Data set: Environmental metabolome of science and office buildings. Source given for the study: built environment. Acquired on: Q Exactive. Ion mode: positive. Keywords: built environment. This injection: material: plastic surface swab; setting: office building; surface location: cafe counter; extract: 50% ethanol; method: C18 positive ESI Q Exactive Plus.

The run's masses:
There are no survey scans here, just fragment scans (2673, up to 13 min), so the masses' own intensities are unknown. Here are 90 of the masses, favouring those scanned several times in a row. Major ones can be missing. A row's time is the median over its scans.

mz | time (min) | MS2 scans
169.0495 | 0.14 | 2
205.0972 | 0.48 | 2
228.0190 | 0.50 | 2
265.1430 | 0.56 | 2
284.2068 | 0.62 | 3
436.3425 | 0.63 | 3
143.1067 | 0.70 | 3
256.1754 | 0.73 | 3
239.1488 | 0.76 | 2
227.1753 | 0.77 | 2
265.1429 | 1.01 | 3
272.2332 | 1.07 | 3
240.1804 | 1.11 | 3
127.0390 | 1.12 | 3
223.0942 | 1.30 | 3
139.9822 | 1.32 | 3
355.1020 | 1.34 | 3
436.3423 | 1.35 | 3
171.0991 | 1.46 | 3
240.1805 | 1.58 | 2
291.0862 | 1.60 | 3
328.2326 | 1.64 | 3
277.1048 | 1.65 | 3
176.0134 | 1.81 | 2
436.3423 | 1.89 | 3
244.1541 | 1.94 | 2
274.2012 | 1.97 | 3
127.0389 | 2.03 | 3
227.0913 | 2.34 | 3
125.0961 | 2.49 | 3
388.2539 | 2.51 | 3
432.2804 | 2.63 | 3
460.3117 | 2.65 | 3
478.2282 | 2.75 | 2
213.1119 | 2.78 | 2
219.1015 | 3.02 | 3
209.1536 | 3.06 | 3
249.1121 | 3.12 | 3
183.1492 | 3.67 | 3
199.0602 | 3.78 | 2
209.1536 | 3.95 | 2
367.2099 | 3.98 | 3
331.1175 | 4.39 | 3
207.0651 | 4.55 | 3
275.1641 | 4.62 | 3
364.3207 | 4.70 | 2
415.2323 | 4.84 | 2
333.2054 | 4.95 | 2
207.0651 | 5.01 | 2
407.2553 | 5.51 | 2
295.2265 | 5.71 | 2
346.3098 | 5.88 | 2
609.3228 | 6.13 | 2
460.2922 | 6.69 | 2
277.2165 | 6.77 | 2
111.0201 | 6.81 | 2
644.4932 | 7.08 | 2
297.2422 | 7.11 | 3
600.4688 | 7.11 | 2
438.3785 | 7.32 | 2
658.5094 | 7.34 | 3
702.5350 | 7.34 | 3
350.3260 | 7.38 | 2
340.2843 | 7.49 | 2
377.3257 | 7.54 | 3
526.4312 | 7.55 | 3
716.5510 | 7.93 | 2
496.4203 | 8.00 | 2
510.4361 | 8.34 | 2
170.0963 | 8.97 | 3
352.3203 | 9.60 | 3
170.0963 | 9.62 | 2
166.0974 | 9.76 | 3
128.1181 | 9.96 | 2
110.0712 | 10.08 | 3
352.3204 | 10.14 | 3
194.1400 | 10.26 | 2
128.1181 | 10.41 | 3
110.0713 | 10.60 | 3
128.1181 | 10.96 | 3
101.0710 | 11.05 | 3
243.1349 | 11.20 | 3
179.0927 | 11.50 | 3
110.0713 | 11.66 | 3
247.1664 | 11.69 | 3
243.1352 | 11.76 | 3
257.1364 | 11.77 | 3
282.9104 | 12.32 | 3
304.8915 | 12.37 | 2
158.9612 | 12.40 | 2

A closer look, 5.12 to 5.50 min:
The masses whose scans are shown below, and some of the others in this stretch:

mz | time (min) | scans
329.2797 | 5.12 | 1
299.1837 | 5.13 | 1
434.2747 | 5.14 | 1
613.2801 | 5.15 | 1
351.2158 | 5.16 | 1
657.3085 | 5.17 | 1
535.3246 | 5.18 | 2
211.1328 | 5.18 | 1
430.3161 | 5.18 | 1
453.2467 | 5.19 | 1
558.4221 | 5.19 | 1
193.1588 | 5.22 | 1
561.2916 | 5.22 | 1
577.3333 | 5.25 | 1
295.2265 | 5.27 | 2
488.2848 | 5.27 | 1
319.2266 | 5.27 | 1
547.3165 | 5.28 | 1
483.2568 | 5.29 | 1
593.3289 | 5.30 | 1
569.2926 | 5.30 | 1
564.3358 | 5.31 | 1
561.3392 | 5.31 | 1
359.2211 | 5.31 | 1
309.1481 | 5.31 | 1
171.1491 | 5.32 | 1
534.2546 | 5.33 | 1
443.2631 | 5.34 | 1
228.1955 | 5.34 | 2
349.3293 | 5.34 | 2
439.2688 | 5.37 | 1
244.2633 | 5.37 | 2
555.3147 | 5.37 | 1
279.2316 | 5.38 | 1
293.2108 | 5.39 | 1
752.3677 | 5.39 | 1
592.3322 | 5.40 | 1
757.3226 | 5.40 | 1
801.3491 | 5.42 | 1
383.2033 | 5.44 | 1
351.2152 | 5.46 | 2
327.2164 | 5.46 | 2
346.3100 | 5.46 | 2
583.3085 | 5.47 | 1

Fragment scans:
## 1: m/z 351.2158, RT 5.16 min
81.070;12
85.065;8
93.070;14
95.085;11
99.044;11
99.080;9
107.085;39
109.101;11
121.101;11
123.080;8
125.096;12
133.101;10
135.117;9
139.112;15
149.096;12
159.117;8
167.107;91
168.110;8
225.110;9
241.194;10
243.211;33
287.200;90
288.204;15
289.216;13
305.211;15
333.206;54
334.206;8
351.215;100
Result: The ion is C20H31O5+.
Peak formulas, by exact mass: 81.070 C6H9+; 85.065 C5H9O+; 93.070 C7H9+; 95.085 C7H11+; 99.044 C5H7O2+; 99.080 C6H11O+; 107.085 C8H11+; 109.101 C8H13+; 121.101 C9H13+; 123.080 C8H11O+; 125.096 C8H13O+; 133.101 C10H13+; 135.117 C10H15+; 139.112 C9H15O+; 149.096 C10H13O+; 159.117 C12H15+; 167.107 C10H15O2+; 243.211 C18H27+; 287.200 C19H27O2+ loss of CH2O2 + H2O; 289.216 C19H29O2+ loss of CH2O3; 305.211 C19H29O3+ loss of CH2O2; 333.206 C20H29O4+ loss of H2O; 351.215 precursor

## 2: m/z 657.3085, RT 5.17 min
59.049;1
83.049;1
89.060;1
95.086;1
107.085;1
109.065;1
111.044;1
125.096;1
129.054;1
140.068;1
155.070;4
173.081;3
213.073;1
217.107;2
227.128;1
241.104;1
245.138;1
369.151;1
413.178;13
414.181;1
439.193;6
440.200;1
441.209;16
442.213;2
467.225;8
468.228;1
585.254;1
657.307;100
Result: Small ions: 173.081 C8H13O4+, 155.070 C8H11O3+, 125.096 C8H13O+, 111.044 C6H7O2+, 95.086 C7H11+, 89.060 C4H9O2+.

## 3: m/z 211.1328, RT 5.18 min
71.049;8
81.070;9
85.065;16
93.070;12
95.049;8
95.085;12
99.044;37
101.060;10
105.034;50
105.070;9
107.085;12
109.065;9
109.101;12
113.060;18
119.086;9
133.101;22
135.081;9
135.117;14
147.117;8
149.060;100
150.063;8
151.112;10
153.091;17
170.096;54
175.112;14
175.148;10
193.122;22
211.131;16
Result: Ion C12H19O3+, likely [M+H]+ of C12H18O3; structure open.
Peak formulas, by exact mass: 71.049 C4H7O+; 81.070 C6H9+; 85.065 C5H9O+; 93.070 C7H9+; 95.049 C6H7O+; 95.085 C7H11+; 99.044 C5H7O2+; 101.060 C5H9O2+; 105.034 C7H5O+; 105.070 C8H9+; 107.085 C8H11+; 109.065 C7H9O+; 109.101 C8H13+; 113.060 C6H9O2+ loss of C6H10O; 119.086 C9H11+ loss of C3H8O3; 133.101 C10H13+ loss of C2H6O3; 135.081 C9H11O+ loss of C3H8O2; 135.117 C10H15+ loss of C2H4O3; 147.117 C11H15+ loss of CH2O2 + H2O; 149.060 C9H9O2+; 151.112 C10H15O+ loss of C2H4O2; 153.091 C9H13O2+ loss of C3H6O; 175.112 C12H15O+ loss of 2 H2O; 193.122 C12H17O2+ loss of H2O; 211.131 precursor

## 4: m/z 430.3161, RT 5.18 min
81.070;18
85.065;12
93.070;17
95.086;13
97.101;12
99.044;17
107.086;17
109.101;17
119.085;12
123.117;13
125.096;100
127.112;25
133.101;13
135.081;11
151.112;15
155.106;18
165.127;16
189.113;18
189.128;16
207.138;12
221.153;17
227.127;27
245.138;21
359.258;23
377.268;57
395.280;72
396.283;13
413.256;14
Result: Ion C23H44NO6+, likely [M+NH4]+ of C23H40O6; structure open.
Peak formulas, by exact mass: 81.070 C6H9+; 85.065 C5H9O+; 93.070 C7H9+; 95.086 C7H11+; 97.101 C7H13+; 99.044 C5H7O2+; 107.086 C8H11+; 109.101 C8H13+; 119.085 C9H11+; 123.117 C9H15+; 125.096 C8H13O+; 127.112 C8H15O+; 133.101 C10H13+; 135.081 C9H11O+; 151.112 C10H15O+; 155.106 C9H15O2+; 165.127 C11H17O+; 189.113 C9H17O4+; 189.128 C13H17O+; 207.138 C13H19O2+; 221.153 C14H21O2+; 227.127 C12H19O4+; 245.138 C12H21O5+; 359.258 C23H35O3+; 377.268 C23H37O4+ loss of 2 H2O + NH3; 395.280 C23H39O5+ loss of H2O + NH3

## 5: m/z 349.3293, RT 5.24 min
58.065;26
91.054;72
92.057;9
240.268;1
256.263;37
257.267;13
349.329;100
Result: Ion C23H42NO+, likely [M]+ of C23H42NO; structure open. Class: Benzene and substituted derivatives. What was isolated is the M+1 isotope of that ion.

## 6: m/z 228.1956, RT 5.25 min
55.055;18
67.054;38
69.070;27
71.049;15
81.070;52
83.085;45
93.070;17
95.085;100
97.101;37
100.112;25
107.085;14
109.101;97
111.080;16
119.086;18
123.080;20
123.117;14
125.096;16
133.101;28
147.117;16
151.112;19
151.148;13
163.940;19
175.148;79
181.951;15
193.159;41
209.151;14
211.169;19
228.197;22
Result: The ion is C13H26NO2+. Class: Fatty Acyls.
Peak formulas, by exact mass: 55.055 C4H7+; 67.054 C5H7+; 69.070 C5H9+; 71.049 C4H7O+; 81.070 C6H9+; 83.085 C6H11+; 93.070 C7H9+; 95.085 C7H11+; 97.101 C7H13+; 100.112 C6H14N+; 107.085 C8H11+; 109.101 C8H13+; 111.080 C7H11O+; 119.086 C9H11+; 123.080 C8H11O+; 123.117 C9H15+; 125.096 C8H13O+; 133.101 C10H13+; 147.117 C11H15+; 151.112 C10H15O+; 151.148 C11H19+ loss of C2H7NO2; 175.148 C13H19+ loss of 2 H2O + NH3; 193.159 C13H21O+ loss of H2O + NH3; 211.169 C13H23O2+ loss of NH3; 228.197 precursor

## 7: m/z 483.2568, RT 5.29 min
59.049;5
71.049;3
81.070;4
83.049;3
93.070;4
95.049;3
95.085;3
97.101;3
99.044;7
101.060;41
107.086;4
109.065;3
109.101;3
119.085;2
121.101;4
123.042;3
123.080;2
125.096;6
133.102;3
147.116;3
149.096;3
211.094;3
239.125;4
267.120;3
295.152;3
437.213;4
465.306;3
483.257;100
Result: Ion C23H40NaO9+, likely [M+Na]+ of C23H40O9; structure open.
Peak formulas, by exact mass: 59.049 C3H7O+; 71.049 C4H7O+; 81.070 C6H9+; 83.049 C5H7O+; 93.070 C7H9+; 95.049 C6H7O+; 95.085 C7H11+; 97.101 C7H13+; 99.044 C5H7O2+; 101.060 C5H9O2+; 107.086 C8H11+; 109.065 C7H9O+; 109.101 C8H13+; 119.085 C9H11+; 121.101 C9H13+; 123.042 C5H8NaO2+; 123.080 C8H11O+; 125.096 C8H13O+; 133.102 C10H13+; 147.116 C11H15+; 149.096 C10H13O+; 211.094 C9H16NaO4+; 239.125 C11H20NaO4+; 267.120 C12H20NaO5+; 295.152 C14H24NaO5+; 437.213 C21H34NaO8+ loss of C2H6O; 483.257 precursor

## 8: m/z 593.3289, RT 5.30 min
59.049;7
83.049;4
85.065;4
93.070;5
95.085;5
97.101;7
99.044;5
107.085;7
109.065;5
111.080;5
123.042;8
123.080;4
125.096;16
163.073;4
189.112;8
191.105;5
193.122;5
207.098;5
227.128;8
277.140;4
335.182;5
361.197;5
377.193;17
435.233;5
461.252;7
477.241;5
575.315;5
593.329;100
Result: Best ion formula, uncertain: C30H50NaO10+.
Peak formulas, by exact mass: 59.049 C3H7O+; 83.049 C5H7O+; 85.065 C5H9O+; 93.070 C7H9+; 95.085 C7H11+; 97.101 C7H13+; 99.044 C5H7O2+; 107.085 C8H11+; 109.065 C7H9O+; 111.080 C7H11O+; 123.042 C5H8NaO2+; 123.080 C8H11O+; 125.096 C8H13O+; 163.073 C8H12NaO2+; 189.112 C9H17O4+; 191.105 C10H16NaO2+; 193.122 C12H17O2+; 207.098 C10H16NaO3+; 227.128 C12H19O4+; 277.140 C14H22NaO4+; 335.182 C17H28NaO5+; 377.193 C19H30NaO6+; 461.252 C24H38NaO7+; 593.329 precursor

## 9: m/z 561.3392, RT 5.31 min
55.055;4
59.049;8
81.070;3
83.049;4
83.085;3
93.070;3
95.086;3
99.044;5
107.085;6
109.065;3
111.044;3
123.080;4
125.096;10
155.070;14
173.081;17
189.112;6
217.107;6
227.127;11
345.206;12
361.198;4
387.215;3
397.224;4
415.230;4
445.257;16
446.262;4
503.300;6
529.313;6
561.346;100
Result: Mass differences fit CH4O to 529.313. Small ions: 173.081 C8H13O4+, 155.070 C8H11O3+, 125.096 C8H13O+, 123.080 C8H11O+, 111.044 C6H7O2+, 109.065 C7H9O+, 107.085 C8H11+, 99.044 C5H7O2+, 95.086 C7H11+, 93.070 C7H9+, 83.085 C6H11+, 83.049 C5H7O+, 81.070 C6H9+, 59.049 C3H7O+, 55.055 C4H7+. Ranked ion formulas (unconfirmed): C30H50NaO8+ 0.45.

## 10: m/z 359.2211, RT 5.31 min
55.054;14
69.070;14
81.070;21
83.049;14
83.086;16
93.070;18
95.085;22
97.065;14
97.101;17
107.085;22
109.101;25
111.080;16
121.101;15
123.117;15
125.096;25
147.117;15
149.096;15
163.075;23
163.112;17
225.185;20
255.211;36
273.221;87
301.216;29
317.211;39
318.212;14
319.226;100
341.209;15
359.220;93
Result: The ion is C22H31O4+. This scan alone may not settle the call.
Peak formulas, by exact mass: 55.054 C4H7+; 69.070 C5H9+; 81.070 C6H9+; 83.049 C5H7O+; 83.086 C6H11+; 93.070 C7H9+; 95.085 C7H11+; 97.065 C6H9O+; 97.101 C7H13+; 107.085 C8H11+; 109.101 C8H13+; 111.080 C7H11O+; 121.101 C9H13+; 123.117 C9H15+; 125.096 C8H13O+; 147.117 C11H15+; 149.096 C10H13O+; 163.075 C10H11O2+; 163.112 C11H15O+; 225.185 C14H25O2+; 255.211 C19H27+; 273.221 C19H29O+ loss of C3H2O3; 301.216 C20H29O2+ loss of C2H2O2; 317.211 C20H29O3+ loss of C2H2O; 359.220 precursor

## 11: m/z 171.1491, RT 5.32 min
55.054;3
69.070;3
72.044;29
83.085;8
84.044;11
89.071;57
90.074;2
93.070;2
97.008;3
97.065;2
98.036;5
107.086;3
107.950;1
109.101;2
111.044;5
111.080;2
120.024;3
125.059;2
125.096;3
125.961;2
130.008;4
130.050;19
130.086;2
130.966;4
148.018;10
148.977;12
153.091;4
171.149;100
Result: Ion C9H19N2O+, likely [M+H]+ of C9H18N2O; structure open.
Peak formulas, by exact mass: 55.054 C4H7+; 69.070 C5H9+; 72.044 C3H6NO+ loss of C6H13N; 83.085 C6H11+ loss of C3H8N2O; 84.044 C4H6NO+ loss of C5H13N; 89.071 C3H9N2O+ loss of C6H10; 107.086 C8H11+; 125.096 C8H13O+ loss of CH6N2; 171.149 precursor
Possible structures for C9H18N2O [M+H]+ (probability): 3-Cyclohexyl-1,1-dimethylurea, CN(C)C(=O)NC1CCCCC1: 14%; something else: 86%

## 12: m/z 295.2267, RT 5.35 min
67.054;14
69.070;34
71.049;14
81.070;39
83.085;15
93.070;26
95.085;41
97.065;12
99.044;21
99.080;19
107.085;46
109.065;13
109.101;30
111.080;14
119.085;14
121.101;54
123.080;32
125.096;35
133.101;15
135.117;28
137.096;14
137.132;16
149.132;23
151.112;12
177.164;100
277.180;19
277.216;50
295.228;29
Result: Ion C18H31O3+, likely [M+H]+ of C18H30O3; structure open.
Peak formulas, by exact mass: 67.054 C5H7+; 69.070 C5H9+; 71.049 C4H7O+; 81.070 C6H9+; 83.085 C6H11+; 93.070 C7H9+; 95.085 C7H11+; 97.065 C6H9O+; 99.044 C5H7O2+; 99.080 C6H11O+; 107.085 C8H11+; 109.065 C7H9O+; 109.101 C8H13+; 111.080 C7H11O+; 119.085 C9H11+; 121.101 C9H13+; 123.080 C8H11O+; 125.096 C8H13O+; 133.101 C10H13+; 135.117 C10H15+; 137.096 C9H13O+; 137.132 C10H17+; 149.132 C11H17+; 151.112 C10H15O+; 177.164 C13H21+; 277.216 C18H29O2+ loss of H2O; 295.228 precursor

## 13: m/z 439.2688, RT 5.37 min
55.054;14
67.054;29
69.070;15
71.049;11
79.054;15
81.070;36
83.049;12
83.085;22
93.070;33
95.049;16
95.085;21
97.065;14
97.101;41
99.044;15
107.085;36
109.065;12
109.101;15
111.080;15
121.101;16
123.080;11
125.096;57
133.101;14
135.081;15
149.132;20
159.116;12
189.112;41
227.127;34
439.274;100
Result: Ranked ion formulas (unconfirmed): C24H39O7+ 0.88. Assuming C24H39O7+: assigned product ions: 227.127 C12H19O4+, 189.112 C9H17O4+, 159.116 C12H15+, 149.132 C11H17+, 135.081 C9H11O+, 133.101 C10H13+, 125.096 C8H13O+, 123.080 C8H11O+, 121.101 C9H13+, 111.080 C7H11O+, 109.101 C8H13+, 109.065 C7H9O+, 107.085 C8H11+, 99.044 C5H7O2+, 97.101 C7H13+, 97.065 C6H9O+, 95.085 C7H11+, 95.049 C6H7O+, 93.070 C7H9+, 83.085 C6H11+, 83.049 C5H7O+, 81.070 C6H9+, 79.054 C6H7+, 71.049 C4H7O+, 69.070 C5H9+, 67.054 C5H7+, 55.054 C4H7+.

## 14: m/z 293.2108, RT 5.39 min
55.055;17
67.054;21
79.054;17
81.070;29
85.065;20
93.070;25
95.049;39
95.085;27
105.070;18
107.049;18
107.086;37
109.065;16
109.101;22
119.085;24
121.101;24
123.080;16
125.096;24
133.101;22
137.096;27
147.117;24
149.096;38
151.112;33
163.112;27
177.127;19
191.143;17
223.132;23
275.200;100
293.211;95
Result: The ion is C18H29O3+. Class: Fatty Acyls.
Peak formulas, by exact mass: 55.055 C4H7+; 67.054 C5H7+; 79.054 C6H7+; 81.070 C6H9+; 85.065 C5H9O+; 93.070 C7H9+; 95.049 C6H7O+; 95.085 C7H11+; 105.070 C8H9+; 107.049 C7H7O+; 107.086 C8H11+; 109.065 C7H9O+; 109.101 C8H13+; 119.085 C9H11+; 121.101 C9H13+; 123.080 C8H11O+; 125.096 C8H13O+; 133.101 C10H13+; 137.096 C9H13O+; 147.117 C11H15+; 149.096 C10H13O+; 151.112 C10H15O+; 163.112 C11H15O+; 177.127 C12H17O+; 191.143 C13H19O+; 223.132 C13H19O3+ loss of C5H10; 275.200 C18H27O2+ loss of H2O; 293.211 precursor

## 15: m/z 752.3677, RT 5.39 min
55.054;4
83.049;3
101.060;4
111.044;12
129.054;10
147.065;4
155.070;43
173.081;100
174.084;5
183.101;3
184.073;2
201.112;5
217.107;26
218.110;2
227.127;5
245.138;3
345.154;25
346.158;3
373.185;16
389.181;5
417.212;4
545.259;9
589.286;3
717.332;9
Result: Ion C34H58NO17+, likely [M+NH4]+ of C34H54O17; structure open. Class: Carboxylic acids and derivatives.
Peak formulas, by exact mass: 101.060 C5H9O2+; 111.044 C6H7O2+; 129.054 C6H9O3+; 147.065 C6H11O4+; 155.070 C8H11O3+; 173.081 C8H13O4+; 201.112 C10H17O4+; 217.107 C10H17O5+; 227.127 C12H19O4+; 345.154 C16H25O8+; 373.185 C18H29O8+; 389.181 C18H29O9+; 545.259 C26H41O12+; 717.332 C34H53O16+ loss of H2O + NH3

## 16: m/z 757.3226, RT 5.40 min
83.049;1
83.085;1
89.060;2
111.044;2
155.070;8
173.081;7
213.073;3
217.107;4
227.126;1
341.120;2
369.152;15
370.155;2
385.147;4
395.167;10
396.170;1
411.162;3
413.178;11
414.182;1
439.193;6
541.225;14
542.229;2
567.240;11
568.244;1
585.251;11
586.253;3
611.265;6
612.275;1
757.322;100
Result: Elutes with scan 15, and together they fit one molecule, C34H54O17, as [M+NH4]+ there and [M+Na]+ here. That would make the ion C34H54NaO17+.
Peak formulas, by exact mass: 83.049 C5H7O+; 83.085 C6H11+; 89.060 C4H9O2+; 111.044 C6H7O2+; 155.070 C8H11O3+; 173.081 C8H13O4+; 213.073 C8H14NaO5+; 217.107 C10H17O5+; 227.126 C10H20NaO4+; 341.120 C14H22NaO8+; 369.152 C16H26NaO8+; 385.147 C16H26NaO9+; 395.167 C18H28NaO8+; 411.162 C18H28NaO9+; 413.178 C18H30NaO9+; 439.193 C20H32NaO9+; 541.225 C24H38NaO12+; 567.240 C26H40NaO12+; 585.251 C26H42NaO13+; 611.265 C28H44NaO13+; 757.322 precursor

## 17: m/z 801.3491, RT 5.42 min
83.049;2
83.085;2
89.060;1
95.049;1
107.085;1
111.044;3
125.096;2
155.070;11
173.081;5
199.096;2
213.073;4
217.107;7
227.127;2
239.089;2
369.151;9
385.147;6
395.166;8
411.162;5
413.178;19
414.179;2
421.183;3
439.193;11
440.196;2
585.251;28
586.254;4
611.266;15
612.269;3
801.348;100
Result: Small ions: 173.081 C8H13O4+, 155.070 C8H11O3+, 125.096 C8H13O+, 111.044 C6H7O2+, 107.085 C8H11+, 95.049 C6H7O+, 89.060 C4H9O2+, 83.085 C6H11+, 83.049 C5H7O+.

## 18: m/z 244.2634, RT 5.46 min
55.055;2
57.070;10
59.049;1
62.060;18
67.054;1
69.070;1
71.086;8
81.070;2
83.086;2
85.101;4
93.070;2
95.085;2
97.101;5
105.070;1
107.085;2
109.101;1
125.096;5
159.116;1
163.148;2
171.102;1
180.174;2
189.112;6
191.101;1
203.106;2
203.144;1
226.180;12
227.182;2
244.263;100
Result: Ion C15H34NO+, likely [M+H]+ of C15H33NO; structure open.
Peak formulas, by exact mass: 55.055 C4H7+; 57.070 C4H9+; 59.049 C3H7O+; 62.060 C2H8NO+; 67.054 C5H7+; 69.070 C5H9+; 71.086 C5H11+; 81.070 C6H9+; 83.086 C6H11+; 85.101 C6H13+; 95.085 C7H11+; 97.101 C7H13+; 109.101 C8H13+; 244.263 precursor
Possible structures for C15H33NO [M+H]+ (probability): 2-(tridecan-2-ylamino)ethanol, CCCCCCCCCCCC(C)NCCO: 23%; something else: 77%

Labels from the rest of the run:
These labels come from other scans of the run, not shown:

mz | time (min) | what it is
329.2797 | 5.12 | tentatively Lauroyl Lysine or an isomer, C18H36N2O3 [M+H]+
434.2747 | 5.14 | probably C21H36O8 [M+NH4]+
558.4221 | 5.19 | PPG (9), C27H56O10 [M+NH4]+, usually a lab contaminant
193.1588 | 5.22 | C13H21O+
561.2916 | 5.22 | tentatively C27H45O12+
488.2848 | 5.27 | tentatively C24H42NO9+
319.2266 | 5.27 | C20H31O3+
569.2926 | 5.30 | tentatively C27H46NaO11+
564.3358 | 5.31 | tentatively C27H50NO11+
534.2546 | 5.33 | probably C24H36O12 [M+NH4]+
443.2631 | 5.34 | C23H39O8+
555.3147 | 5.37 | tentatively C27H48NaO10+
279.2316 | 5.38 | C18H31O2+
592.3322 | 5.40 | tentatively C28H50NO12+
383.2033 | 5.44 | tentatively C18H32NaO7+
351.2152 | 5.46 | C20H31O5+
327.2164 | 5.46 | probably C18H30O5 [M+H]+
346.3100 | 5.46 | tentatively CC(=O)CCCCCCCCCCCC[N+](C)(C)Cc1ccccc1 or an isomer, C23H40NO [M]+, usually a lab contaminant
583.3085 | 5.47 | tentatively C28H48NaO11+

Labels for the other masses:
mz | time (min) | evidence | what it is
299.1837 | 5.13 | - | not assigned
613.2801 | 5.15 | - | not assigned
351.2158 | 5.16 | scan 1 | C20H31O5+
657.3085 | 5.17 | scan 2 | not assigned
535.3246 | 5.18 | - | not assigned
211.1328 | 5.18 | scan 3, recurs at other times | probably C12H18O3 [M+H]+ (perhaps background, or a peak's tail)
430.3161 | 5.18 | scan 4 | probably C23H40O6 [M+NH4]+
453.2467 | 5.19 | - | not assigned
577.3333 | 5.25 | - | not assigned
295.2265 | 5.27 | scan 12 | probably C18H30O3 [M+H]+
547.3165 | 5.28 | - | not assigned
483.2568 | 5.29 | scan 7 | probably C23H40O9 [M+Na]+
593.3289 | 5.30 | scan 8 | tentatively C30H50NaO10+
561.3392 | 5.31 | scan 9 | not assigned
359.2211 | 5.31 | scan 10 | probably C22H31O4+
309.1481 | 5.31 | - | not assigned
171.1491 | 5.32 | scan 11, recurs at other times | probably C9H18N2O [M+H]+ (perhaps background, or a peak's tail)
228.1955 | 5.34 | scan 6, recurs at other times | C13H26NO2+ (perhaps background, or a peak's tail)
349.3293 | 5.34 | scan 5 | perhaps an isotope peak of C23H42NO+
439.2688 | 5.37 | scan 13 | not assigned
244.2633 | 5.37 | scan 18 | probably C15H33NO [M+H]+
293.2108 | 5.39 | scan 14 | C18H29O3+
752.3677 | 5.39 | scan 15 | probably C34H54O17 [M+NH4]+
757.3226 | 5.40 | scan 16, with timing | probably [M+Na]+ of the molecule that gives 752.3677 (C34H54O17)
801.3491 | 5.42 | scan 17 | not assigned

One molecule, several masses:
- At 5.39 min, 2 masses probably come from one molecule, C34H54O17: 752.3677 [M+NH4]+ and 757.3226 [M+Na]+.